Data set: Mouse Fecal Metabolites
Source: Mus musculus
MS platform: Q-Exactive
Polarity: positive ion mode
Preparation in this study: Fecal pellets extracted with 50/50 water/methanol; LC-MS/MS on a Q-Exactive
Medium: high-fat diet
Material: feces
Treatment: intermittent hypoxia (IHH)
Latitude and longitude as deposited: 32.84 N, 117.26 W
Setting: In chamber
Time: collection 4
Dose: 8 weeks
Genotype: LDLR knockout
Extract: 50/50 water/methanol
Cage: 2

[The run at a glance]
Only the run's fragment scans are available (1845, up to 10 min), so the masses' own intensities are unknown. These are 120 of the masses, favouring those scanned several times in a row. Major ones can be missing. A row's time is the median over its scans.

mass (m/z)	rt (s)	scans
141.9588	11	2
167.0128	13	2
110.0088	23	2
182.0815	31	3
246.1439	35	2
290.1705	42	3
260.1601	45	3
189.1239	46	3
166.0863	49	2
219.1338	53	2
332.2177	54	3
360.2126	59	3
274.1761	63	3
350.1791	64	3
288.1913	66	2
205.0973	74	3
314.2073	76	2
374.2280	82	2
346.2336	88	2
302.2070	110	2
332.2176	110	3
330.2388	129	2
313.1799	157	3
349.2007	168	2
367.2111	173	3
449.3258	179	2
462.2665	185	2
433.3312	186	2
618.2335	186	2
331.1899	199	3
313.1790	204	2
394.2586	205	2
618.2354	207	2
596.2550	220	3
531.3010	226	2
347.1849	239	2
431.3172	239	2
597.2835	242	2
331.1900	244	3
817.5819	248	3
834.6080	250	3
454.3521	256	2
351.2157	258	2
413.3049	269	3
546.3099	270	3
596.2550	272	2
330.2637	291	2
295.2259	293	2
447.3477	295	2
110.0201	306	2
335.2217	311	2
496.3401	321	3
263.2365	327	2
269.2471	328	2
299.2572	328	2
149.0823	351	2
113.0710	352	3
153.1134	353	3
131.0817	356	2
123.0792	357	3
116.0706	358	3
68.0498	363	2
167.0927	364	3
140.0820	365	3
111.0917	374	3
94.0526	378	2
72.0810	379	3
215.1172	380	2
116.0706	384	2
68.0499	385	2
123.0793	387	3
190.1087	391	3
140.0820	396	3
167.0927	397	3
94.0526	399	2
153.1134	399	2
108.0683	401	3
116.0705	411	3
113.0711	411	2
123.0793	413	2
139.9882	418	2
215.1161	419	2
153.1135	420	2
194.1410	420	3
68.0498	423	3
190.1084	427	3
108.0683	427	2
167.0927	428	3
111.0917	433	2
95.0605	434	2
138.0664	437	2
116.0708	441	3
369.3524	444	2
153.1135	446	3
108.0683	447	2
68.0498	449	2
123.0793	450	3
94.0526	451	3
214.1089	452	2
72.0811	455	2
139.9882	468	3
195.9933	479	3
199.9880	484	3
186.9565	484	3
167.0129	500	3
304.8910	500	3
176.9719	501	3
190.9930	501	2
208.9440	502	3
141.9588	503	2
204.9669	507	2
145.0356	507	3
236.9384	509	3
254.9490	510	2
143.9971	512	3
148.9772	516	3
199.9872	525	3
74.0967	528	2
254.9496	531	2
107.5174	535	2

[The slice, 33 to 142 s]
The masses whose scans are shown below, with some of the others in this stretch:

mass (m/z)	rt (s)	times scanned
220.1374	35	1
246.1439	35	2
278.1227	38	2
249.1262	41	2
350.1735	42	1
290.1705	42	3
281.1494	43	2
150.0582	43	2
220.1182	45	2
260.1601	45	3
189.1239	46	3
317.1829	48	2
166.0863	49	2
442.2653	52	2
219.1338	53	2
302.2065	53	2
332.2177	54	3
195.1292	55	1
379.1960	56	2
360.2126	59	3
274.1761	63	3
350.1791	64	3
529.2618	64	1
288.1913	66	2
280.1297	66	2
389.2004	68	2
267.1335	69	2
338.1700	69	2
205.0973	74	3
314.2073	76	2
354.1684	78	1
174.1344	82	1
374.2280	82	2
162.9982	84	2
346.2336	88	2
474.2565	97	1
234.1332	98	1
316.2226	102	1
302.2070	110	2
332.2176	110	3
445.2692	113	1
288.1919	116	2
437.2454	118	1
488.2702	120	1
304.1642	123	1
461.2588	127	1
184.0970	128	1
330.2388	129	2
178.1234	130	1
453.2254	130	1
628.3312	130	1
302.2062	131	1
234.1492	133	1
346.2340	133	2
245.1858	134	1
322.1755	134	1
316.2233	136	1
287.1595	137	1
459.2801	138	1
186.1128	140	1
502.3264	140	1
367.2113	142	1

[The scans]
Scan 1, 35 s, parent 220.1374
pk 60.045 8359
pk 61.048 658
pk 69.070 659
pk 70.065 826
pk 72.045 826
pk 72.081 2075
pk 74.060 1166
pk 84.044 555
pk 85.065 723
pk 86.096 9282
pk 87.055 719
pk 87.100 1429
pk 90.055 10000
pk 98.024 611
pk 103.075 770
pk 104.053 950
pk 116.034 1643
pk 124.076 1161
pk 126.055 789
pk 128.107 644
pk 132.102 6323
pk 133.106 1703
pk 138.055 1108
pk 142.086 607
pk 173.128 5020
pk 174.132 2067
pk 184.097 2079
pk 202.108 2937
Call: [M+H]+ of C9H18N2O4; a weak lead is Serylleucine, CC(C)CC(NC(=O)C(N)CO)C(=O)O or something close to it. The selected precursor is its M+1 isotope peak.

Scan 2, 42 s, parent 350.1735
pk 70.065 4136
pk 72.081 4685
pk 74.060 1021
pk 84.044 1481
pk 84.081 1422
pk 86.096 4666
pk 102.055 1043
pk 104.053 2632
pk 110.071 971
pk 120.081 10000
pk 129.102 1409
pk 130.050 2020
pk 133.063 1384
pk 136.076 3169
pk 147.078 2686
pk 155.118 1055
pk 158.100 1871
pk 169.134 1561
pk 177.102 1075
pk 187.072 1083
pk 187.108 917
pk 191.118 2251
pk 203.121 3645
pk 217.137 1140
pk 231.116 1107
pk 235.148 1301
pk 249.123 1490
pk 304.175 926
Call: By mass alone: 130.050 C5H8NO3+, 120.081 C8H10N+, 102.055 C4H8NO2+, 86.096 C5H12N+, 84.081 C5H10N+, 84.044 C4H6NO+, 74.060 C3H8NO+, 72.081 C4H10N+, 70.065 C4H8N+. Often a marker: 120.081 (phenylalanine immonium), 86.096 (leucine or isoleucine immonium), 70.065 (proline immonium); isomers are possible. Candidate ion formulas, none certain: C14H28N3O5S+ 0.13.

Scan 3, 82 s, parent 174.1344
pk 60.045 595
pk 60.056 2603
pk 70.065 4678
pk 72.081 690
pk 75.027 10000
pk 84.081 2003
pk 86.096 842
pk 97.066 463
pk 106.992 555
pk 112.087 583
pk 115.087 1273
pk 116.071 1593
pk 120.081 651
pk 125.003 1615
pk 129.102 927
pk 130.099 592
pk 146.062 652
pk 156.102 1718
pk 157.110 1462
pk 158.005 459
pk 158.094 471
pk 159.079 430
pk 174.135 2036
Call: Best ion formula, uncertain: C6H16N5O+. This spectrum alone may not be enough to confirm it.

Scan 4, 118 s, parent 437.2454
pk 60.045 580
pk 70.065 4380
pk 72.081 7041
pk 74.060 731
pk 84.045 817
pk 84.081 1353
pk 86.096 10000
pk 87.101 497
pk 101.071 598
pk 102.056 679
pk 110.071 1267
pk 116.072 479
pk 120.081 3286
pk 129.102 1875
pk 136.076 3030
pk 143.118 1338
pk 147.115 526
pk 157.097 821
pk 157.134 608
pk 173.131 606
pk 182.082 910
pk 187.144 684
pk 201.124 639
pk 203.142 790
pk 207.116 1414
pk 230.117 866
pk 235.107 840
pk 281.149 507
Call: By mass alone: 157.134 C8H17N2O+, 136.076 C8H10NO+, 120.081 C8H10N+, 101.071 C4H9N2O+, 86.096 C5H12N+, 84.081 C5H10N+, 84.045 C4H6NO+, 74.060 C3H8NO+, 72.081 C4H10N+, 70.065 C4H8N+, 60.045 C2H6NO+. Often a marker: 136.076 (tyrosine immonium), 120.081 (phenylalanine immonium), 86.096 (leucine or isoleucine immonium); isomers are possible.

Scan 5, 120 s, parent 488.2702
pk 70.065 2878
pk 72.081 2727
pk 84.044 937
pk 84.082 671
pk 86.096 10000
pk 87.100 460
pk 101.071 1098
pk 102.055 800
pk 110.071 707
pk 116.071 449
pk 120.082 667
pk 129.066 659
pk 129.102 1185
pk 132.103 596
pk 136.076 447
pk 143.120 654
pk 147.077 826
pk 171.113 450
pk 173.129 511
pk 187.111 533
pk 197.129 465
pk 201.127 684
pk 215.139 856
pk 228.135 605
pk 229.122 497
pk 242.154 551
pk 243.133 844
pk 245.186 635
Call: Composition C21H38N5O8+; not identified further.
Peak assignments: 245.186: C12H25N2O3+ | 243.133: C11H19N2O4+ | 242.154: C16H20NO+ | 229.122: C15H17O2+ | 228.135: C10H18N3O3+ | 215.139: C10H19N2O3+ | 201.127: C14H17O+ | 197.129: C10H17N2O2+ | 173.129: C8H17N2O2+ | 171.113: C8H15N2O2+ | 147.077: C5H11N2O3+ | 136.076: C8H10NO+ | 132.103: C6H14NO2+ | 129.102: C6H13N2O+ | 129.066: C5H9N2O2+ | 116.071: C5H10NO2+ | 110.071: C5H8N3+ | 102.055: C4H8NO2+ | 101.071: C4H9N2O+ | 86.096: C5H12N+ | 84.082: C5H10N+ | 84.044: C4H6NO+ | 72.081: C4H10N+ | 70.065: C4H8N+

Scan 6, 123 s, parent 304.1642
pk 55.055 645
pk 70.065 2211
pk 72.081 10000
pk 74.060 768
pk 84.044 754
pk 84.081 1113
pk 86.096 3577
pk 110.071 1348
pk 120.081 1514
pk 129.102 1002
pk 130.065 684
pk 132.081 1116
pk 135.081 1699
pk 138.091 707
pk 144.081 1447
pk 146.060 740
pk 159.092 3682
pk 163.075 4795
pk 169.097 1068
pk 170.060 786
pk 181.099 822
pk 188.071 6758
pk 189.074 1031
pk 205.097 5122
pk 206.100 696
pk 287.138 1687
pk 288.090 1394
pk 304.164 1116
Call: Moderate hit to Val-trp, C(Cc1c[nH]c2ccccc12)(NC(=O)C(N)C(C)C)C(=O)O; C16H21N3O3 as [M+H]+. The formula is firmer than the structure.
Peak assignments: 304.164: C16H22N3O3+ (precursor) | 287.138: C16H19N2O3+ (NH3 lost) | 205.097: C11H13N2O2+ (C5H9NO lost) | 188.071: C11H10NO2+ | 170.060: C11H8NO+ | 163.075: C10H11O2+ | 159.092: C10H11N2+ | 146.060: C9H8NO+ | 144.081: C10H10N+ | 135.081: C9H11O+ | 132.081: C9H10N+ | 130.065: C9H8N+ | 129.102: C6H13N2O+ | 120.081: C8H10N+ | 110.071: C5H8N3+ | 86.096: C5H12N+ | 84.081: C5H10N+ | 84.044: C4H6NO+ | 74.060: C3H8NO+ | 72.081: C4H10N+ | 70.065: C4H8N+ | 55.055: C4H7+

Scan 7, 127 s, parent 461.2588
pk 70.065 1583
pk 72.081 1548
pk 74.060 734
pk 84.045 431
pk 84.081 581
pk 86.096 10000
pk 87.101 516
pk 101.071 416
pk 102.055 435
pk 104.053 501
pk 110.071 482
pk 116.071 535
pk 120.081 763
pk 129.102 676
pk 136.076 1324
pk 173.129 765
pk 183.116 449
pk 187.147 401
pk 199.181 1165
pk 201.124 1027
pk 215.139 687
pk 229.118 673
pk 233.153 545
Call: Composition C20H37N4O8+; not identified further.
Peak assignments: 233.153: C15H21O2+ | 229.118: C10H17N2O4+ | 215.139: C10H19N2O3+ | 201.124: C9H17N2O3+ | 199.181: C11H23N2O+ | 187.147: C14H19+ | 183.116: C14H15+ | 173.129: C8H17N2O2+ | 136.076: C8H10NO+ | 129.102: C6H13N2O+ | 120.081: C8H10N+ | 116.071: C5H10NO2+ | 110.071: C5H8N3+ | 102.055: C4H8NO2+ | 101.071: C4H9N2O+ | 86.096: C5H12N+ | 84.081: C5H10N+ | 84.045: C4H6NO+ | 74.060: C3H8NO+ | 72.081: C4H10N+ | 70.065: C4H8N+

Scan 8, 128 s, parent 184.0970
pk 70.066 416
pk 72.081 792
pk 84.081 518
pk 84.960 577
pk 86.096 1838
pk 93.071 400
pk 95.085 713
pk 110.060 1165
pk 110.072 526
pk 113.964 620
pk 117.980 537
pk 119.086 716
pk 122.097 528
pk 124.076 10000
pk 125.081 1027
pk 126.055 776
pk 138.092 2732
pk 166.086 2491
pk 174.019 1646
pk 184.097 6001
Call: C9H14NO3+; most likely C9H13NO3 as [M+H]+. No structure assigned.
Peak assignments: 184.097: C9H14NO3+ (precursor) | 166.086: C9H12NO2+ (H2O lost) | 138.092: C8H12NO+ (CH2O2 lost) | 126.055: C6H8NO2+ (C3H6O lost) | 124.076: C7H10NO+ (C2H4O2 lost) | 122.097: C8H12N+ (CH2O3 lost) | 110.060: C6H8NO+ (C3H6O2 lost) | 95.085: C7H11+ (C2H3NO3 lost) | 93.071: C7H9+ (C2H5NO3 lost) | 86.096: C5H12N+ (C4H2O3 lost) | 84.081: C5H10N+ | 72.081: C4H10N+ | 70.066: C4H8N+
Candidates for C9H13NO3 [M+H]+, with the chance of each: CC1(C)OC(=O)C2C(=O)NCCC21: 0.07 | O=C(O)CC12CCCN1C(=O)CC2 (in silico): 0.04 | none of these: 0.89

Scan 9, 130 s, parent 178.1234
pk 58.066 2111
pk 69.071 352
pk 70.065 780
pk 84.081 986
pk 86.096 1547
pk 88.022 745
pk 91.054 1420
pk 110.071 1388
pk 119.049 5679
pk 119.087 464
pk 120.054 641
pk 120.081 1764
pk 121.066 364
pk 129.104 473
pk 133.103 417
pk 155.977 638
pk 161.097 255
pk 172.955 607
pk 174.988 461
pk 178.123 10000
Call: Composition C11H16NO+; not identified further.
Peak assignments: 178.123: C11H16NO+ (precursor) | 161.097: C11H13O+ (NH3 lost) | 120.081: C8H10N+ (C3H6O lost) | 119.049: C8H7O+ (C3H9N lost) | 91.054: C7H7+ (C4H9NO lost) | 86.096: C5H12N+ (C6H4O lost) | 84.081: C5H10N+ (C6H6O lost) | 70.065: C4H8N+ | 69.071: C5H9+ | 58.066: C3H8N+
Candidates for C11H16NO [M]+, with the chance of each: trimethyl(phenacyl)azanium, C[N+](C)(C)CC(=O)c1ccccc1: 0.39 | none of these: 0.61

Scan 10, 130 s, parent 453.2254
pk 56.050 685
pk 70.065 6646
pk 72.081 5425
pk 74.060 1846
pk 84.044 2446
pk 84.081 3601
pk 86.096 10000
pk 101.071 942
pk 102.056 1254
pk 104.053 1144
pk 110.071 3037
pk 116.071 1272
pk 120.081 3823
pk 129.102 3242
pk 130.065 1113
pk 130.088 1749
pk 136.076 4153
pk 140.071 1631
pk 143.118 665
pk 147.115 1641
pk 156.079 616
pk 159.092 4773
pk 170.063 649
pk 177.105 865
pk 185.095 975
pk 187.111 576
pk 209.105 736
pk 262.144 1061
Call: By mass alone: 159.092 C10H11N2+, 130.065 C9H8N+, 120.081 C8H10N+, 116.071 C5H10NO2+, 101.071 C4H9N2O+, 86.096 C5H12N+, 84.081 C5H10N+, 84.044 C4H6NO+, 74.060 C3H8NO+, 72.081 C4H10N+, 70.065 C4H8N+, 56.050 C3H6N+. Often a marker: 159.092 (tryptophan immonium), 120.081 (phenylalanine immonium), 86.096 (leucine or isoleucine immonium); isomers are possible.

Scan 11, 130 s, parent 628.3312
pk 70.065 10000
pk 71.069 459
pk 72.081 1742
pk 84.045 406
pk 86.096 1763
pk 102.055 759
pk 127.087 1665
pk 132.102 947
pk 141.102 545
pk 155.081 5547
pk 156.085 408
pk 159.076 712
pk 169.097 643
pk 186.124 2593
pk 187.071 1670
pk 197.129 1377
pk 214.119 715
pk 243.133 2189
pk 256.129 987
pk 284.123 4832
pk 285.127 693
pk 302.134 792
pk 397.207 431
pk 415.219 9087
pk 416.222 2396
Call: C27H46N7O10+; most likely C27H45N7O10 as [M+H]+. No structure assigned. Class: Carboxylic acids and derivatives.
Peak assignments: 415.219: C18H31N4O7+ | 284.123: C12H18N3O5+ | 256.129: C11H18N3O4+ | 243.133: C11H19N2O4+ | 214.119: C9H16N3O3+ | 197.129: C10H17N2O2+ | 187.071: C7H11N2O4+ | 186.124: C8H16N3O2+ | 169.097: C8H13N2O2+ | 159.076: C6H11N2O3+ | 155.081: C7H11N2O2+ | 141.102: C7H13N2O+ | 132.102: C6H14NO2+ | 127.087: C6H11N2O+ | 102.055: C4H8NO2+ | 86.096: C5H12N+ | 84.045: C4H6NO+ | 72.081: C4H10N+ | 70.065: C4H8N+

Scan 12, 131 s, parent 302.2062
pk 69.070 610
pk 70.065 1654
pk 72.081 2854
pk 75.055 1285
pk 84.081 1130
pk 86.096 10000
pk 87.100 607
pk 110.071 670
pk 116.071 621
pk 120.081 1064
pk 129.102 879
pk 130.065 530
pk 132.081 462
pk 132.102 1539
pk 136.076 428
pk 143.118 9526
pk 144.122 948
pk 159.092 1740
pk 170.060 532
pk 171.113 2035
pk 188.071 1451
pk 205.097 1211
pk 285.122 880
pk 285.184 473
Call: C14H28N3O4+; most likely C14H27N3O4 as [M+H]+. No structure assigned.
Peak assignments: 171.113: C8H15N2O2+ | 159.092: C10H11N2+ | 143.118: C7H15N2O+ | 136.076: C8H10NO+ | 132.102: C6H14NO2+ | 132.081: C9H10N+ | 130.065: C9H8N+ | 129.102: C6H13N2O+ | 120.081: C8H10N+ | 116.071: C5H10NO2+ | 110.071: C5H8N3+ | 86.096: C5H12N+ | 84.081: C5H10N+ | 75.055: C2H7N2O+ | 72.081: C4H10N+ | 70.065: C4H8N+ | 69.070: C5H9+
Candidates for C14H27N3O4 [M+H]+, with the chance of each: Ala-Val-Ile, CCC(C)C(NC(=O)C(NC(=O)C(C)N)C(C)C)C(=O)O: 0.17 | Ala-Val-Leu, CC(C)CC(NC(=O)C(NC(=O)C(C)N)C(C)C)C(=O)O: 0.12 | none of these: 0.71

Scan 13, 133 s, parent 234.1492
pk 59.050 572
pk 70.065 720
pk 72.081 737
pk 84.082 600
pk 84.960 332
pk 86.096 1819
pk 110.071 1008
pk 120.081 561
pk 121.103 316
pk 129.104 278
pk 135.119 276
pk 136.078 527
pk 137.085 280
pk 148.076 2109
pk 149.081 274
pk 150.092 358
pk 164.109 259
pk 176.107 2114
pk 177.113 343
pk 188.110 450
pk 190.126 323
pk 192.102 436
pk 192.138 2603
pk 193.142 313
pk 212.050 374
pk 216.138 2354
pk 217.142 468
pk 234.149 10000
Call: Composition C14H20NO2+; not identified further.
Peak assignments: 234.149: C14H20NO2+ (precursor) | 216.138: C14H18NO+ (H2O lost) | 192.138: C12H18NO+ (C2H2O lost) | 192.102: C11H14NO2+ (C3H6 lost) | 176.107: C11H14NO+ (C3H6O lost) | 150.092: C9H12NO+ (C5H8O lost) | 148.076: C9H10NO+ (C5H10O lost) | 120.081: C8H10N+ | 86.096: C5H12N+ | 84.082: C5H10N+ | 72.081: C4H10N+ | 70.065: C4H8N+ | 59.050: C3H7O+

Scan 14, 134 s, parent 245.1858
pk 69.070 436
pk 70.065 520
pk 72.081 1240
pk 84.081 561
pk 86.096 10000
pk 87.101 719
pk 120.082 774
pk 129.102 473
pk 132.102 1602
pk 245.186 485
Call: C12H25N2O3+; most likely C12H24N2O3 as [M+H]+. No structure assigned.
Peak assignments: 245.186: C12H25N2O3+ (precursor) | 132.102: C6H14NO2+ | 129.102: C6H13N2O+ | 86.096: C5H12N+ | 84.081: C5H10N+ | 72.081: C4H10N+ | 70.065: C4H8N+ | 69.070: C5H9+
Candidates for C12H24N2O3 [M+H]+, with the chance of each: Isoleucylisoleucine, CCC(C)C(N)C(=O)NC(C(=O)O)C(C)CC: 0.06 | Leucylleucine, CC(C)CC(N)C(=O)NC(CC(C)C)C(=O)O: 0.05 | H-Leu-Ile-OH, CCC(C)C(NC(=O)C(N)CC(C)C)C(=O)O: 0.05 | H-Ile-Leu-OH, CCC(C)C(N)C(=O)NC(CC(C)C)C(=O)O: 0.04 | none of these: 0.80

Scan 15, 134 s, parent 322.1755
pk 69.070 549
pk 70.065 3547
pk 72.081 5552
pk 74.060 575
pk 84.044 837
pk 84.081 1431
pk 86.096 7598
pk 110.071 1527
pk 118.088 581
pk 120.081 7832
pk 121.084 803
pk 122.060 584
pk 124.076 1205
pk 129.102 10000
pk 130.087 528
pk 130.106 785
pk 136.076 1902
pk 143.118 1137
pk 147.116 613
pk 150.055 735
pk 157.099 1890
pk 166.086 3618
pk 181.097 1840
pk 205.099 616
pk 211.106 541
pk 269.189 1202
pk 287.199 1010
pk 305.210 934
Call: C16H24N3O4+; most likely C16H23N3O4 as [M+H]+. No structure assigned.
Peak assignments: 181.097: C9H13N2O2+ | 166.086: C9H12NO2+ | 150.055: C8H8NO2+ | 143.118: C7H15N2O+ | 136.076: C8H10NO+ | 130.087: C6H12NO2+ | 129.102: C6H13N2O+ | 124.076: C7H10NO+ | 122.060: C7H8NO+ | 120.081: C8H10N+ | 110.071: C5H8N3+ | 86.096: C5H12N+ | 84.081: C5H10N+ | 84.044: C4H6NO+ | 74.060: C3H8NO+ | 72.081: C4H10N+ | 70.065: C4H8N+ | 69.070: C5H9+

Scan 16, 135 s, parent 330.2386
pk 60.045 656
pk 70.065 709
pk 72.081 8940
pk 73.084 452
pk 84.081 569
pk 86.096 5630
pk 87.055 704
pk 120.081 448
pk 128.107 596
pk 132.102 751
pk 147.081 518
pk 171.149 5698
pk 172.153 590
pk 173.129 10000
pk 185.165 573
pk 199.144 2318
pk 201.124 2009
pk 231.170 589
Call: C16H32N3O4+; most likely C16H31N3O4 as [M+H]+. No structure assigned.
Peak assignments: 231.170: C11H23N2O3+ (C5H9NO lost) | 201.124: C9H17N2O3+ | 199.144: C10H19N2O2+ | 185.165: C10H21N2O+ | 173.129: C8H17N2O2+ | 171.149: C9H19N2O+ | 147.081: C10H11O+ | 132.102: C6H14NO2+ | 128.107: C7H14NO+ | 120.081: C8H10N+ | 87.055: C3H7N2O+ | 86.096: C5H12N+ | 84.081: C5H10N+ | 72.081: C4H10N+ | 70.065: C4H8N+ | 60.045: C2H6NO+

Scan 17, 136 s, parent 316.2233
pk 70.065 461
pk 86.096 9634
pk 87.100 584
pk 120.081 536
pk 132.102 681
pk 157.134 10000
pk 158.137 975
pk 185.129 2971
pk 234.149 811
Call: C15H30N3O4+; most likely C15H29N3O4 as [M+H]+. No structure assigned.
Peak assignments: 234.149: C14H20NO2+ | 185.129: C9H17N2O2+ | 157.134: C8H17N2O+ | 132.102: C6H14NO2+ | 120.081: C8H10N+ | 86.096: C5H12N+ | 70.065: C4H8N+
Candidates for C15H29N3O4 [M+H]+, with the chance of each: Ala-Ile-Ile, CCC(C)C(NC(=O)C(NC(=O)C(C)N)C(C)CC)C(=O)O: 0.08 | Ala-Ile-Leu, CCC(C)C(NC(=O)C(C)N)C(=O)NC(CC(C)C)C(=O)O: 0.06 | Ala-Leu-Ile, CCC(C)C(NC(=O)C(CC(C)C)NC(=O)C(C)N)C(=O)O: 0.05 | Ala-Leu-Leu, CC(C)CC(NC(=O)C(CC(C)C)NC(=O)C(C)N)C(=O)O: 0.03 | none of these: 0.78

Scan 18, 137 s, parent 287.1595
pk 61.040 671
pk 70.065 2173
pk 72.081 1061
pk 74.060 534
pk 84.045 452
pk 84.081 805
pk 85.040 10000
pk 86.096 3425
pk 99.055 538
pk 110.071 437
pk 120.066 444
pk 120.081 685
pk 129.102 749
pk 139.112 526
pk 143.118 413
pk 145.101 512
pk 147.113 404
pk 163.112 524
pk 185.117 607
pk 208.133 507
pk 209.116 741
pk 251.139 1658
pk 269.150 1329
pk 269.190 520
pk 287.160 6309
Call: Composition C13H23N2O5+; not identified further. Class: Carboxylic acids and derivatives.
Peak assignments: 287.160: C13H23N2O5+ (precursor) | 269.150: C13H21N2O4+ (H2O lost) | 251.139: C13H19N2O3+ (2 H2O lost) | 208.133: C12H18NO2+ (CH5NO3 lost) | 185.117: C10H17O3+ | 163.112: C11H15O+ | 147.113: C6H15N2O2+ | 145.101: C11H13+ | 143.118: C7H15N2O+ | 139.112: C9H15O+ | 129.102: C6H13N2O+ | 120.081: C8H10N+ | 120.066: C4H10NO3+ | 99.055: C4H7N2O+ | 86.096: C5H12N+ | 85.040: C3H5N2O+ | 84.081: C5H10N+ | 84.045: C4H6NO+ | 74.060: C3H8NO+ | 72.081: C4H10N+ | 70.065: C4H8N+

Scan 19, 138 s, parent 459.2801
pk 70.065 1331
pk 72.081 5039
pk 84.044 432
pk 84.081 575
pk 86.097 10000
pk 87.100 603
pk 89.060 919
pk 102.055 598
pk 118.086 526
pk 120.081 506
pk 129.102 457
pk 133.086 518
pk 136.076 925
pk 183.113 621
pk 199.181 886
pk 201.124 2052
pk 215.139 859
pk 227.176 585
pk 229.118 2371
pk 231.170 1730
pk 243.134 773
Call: C21H39N4O7+; most likely C21H38N4O7 as [M+H]+. No structure assigned.
Peak assignments: 243.134: C11H19N2O4+ | 231.170: C11H23N2O3+ | 229.118: C10H17N2O4+ | 227.176: C12H23N2O2+ | 215.139: C10H19N2O3+ | 201.124: C9H17N2O3+ | 199.181: C11H23N2O+ | 183.113: C9H15N2O2+ | 136.076: C8H10NO+ | 133.086: C6H13O3+ | 129.102: C6H13N2O+ | 120.081: C8H10N+ | 118.086: C5H12NO2+ | 102.055: C4H8NO2+ | 89.060: C4H9O2+ | 86.097: C5H12N+ | 84.081: C5H10N+ | 84.044: C4H6NO+ | 72.081: C4H10N+ | 70.065: C4H8N+
Candidates for C21H38N4O7 [M+H]+, with the chance of each: CC(C)CC(NC(=O)C(NC(=O)C(N)CCC(=O)O)C(C)C)C(=O)NC(C(=O)O)C(C)C (in silico): 0.16 | none of these: 0.84

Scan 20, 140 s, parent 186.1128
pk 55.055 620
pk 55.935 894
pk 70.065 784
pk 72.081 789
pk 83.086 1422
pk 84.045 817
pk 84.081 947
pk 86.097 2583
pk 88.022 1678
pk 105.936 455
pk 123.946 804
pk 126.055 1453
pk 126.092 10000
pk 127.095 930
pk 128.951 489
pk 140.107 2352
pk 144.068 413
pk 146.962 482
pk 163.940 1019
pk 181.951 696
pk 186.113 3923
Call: Composition C9H16NO3+; not identified further.
Peak assignments: 186.113: C9H16NO3+ (precursor) | 140.107: C8H14NO+ (CH2O2 lost) | 126.092: C7H12NO+ (C2H4O2 lost) | 126.055: C6H8NO2+ (C3H8O lost) | 86.097: C5H12N+ | 84.081: C5H10N+ | 84.045: C4H6NO+ | 83.086: C6H11+ | 72.081: C4H10N+ | 70.065: C4H8N+ | 55.055: C4H7+

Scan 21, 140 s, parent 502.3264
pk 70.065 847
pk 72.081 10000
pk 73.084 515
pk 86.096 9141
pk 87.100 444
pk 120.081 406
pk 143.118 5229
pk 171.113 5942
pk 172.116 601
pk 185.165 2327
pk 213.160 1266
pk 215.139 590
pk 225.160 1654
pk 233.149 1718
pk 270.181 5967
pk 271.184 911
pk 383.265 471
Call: C23H44N5O7+; most likely C23H43N5O7 as [M+H]+. No structure assigned.
Peak assignments: 383.265: C19H35N4O4+ | 270.181: C13H24N3O3+ | 233.149: C10H21N2O4+ | 225.160: C12H21N2O2+ | 215.139: C10H19N2O3+ | 213.160: C11H21N2O2+ | 185.165: C10H21N2O+ | 171.113: C8H15N2O2+ | 143.118: C7H15N2O+ | 120.081: C8H10N+ | 86.096: C5H12N+ | 72.081: C4H10N+ | 70.065: C4H8N+

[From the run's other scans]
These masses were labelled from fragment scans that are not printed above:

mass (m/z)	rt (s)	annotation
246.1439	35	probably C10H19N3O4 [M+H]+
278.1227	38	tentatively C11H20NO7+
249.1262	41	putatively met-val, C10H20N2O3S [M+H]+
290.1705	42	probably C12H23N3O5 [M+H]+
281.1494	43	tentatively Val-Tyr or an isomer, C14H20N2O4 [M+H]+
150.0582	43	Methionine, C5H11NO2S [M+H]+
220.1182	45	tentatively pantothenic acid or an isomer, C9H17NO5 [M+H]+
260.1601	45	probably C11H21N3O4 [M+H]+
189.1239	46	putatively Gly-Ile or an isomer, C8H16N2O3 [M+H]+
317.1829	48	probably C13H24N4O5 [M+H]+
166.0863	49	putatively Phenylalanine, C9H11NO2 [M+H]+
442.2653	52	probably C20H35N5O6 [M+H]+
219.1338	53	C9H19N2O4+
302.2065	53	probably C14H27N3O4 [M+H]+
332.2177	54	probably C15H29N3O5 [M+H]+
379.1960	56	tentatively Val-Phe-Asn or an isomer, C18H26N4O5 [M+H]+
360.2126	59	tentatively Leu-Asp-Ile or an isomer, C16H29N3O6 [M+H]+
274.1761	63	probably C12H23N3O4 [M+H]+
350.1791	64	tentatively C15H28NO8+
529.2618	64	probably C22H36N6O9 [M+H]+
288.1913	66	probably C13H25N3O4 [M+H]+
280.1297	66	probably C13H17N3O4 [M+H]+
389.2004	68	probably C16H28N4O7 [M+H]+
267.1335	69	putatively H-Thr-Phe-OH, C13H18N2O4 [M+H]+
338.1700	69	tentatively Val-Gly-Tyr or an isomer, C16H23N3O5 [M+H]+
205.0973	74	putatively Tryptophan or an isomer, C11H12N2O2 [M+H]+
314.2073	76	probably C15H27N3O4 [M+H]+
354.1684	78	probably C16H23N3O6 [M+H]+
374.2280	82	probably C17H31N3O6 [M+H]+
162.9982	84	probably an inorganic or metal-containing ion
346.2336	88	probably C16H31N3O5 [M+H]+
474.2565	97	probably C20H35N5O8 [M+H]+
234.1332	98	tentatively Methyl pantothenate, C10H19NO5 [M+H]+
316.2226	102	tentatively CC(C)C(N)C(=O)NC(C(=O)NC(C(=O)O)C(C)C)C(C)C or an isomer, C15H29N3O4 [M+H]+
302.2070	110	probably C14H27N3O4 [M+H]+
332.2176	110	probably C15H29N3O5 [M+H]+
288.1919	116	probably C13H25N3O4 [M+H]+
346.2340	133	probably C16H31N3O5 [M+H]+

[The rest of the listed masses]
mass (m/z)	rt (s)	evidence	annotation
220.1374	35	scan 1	perhaps an isotope peak of C9H19N2O4+
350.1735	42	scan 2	no label
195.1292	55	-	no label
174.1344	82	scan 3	tentatively C6H16N5O+
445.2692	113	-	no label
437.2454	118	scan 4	no label
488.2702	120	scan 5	C21H38N5O8+
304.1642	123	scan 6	tentatively Val-trp or an isomer, C16H21N3O3 [M+H]+
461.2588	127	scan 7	C20H37N4O8+
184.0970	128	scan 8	probably C9H13NO3 [M+H]+
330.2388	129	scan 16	probably C16H31N3O4 [M+H]+
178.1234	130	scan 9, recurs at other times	C11H16NO+ (perhaps background, or a peak's tail)
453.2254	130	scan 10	no label
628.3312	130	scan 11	probably C27H45N7O10 [M+H]+
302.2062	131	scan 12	probably C14H27N3O4 [M+H]+
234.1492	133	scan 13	C14H20NO2+
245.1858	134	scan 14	probably C12H24N2O3 [M+H]+
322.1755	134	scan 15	probably C16H23N3O4 [M+H]+
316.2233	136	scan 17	probably C15H29N3O4 [M+H]+
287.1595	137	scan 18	C13H23N2O5+
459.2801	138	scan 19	probably C21H38N4O7 [M+H]+
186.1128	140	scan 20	C9H16NO3+
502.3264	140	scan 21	probably C23H43N5O7 [M+H]+
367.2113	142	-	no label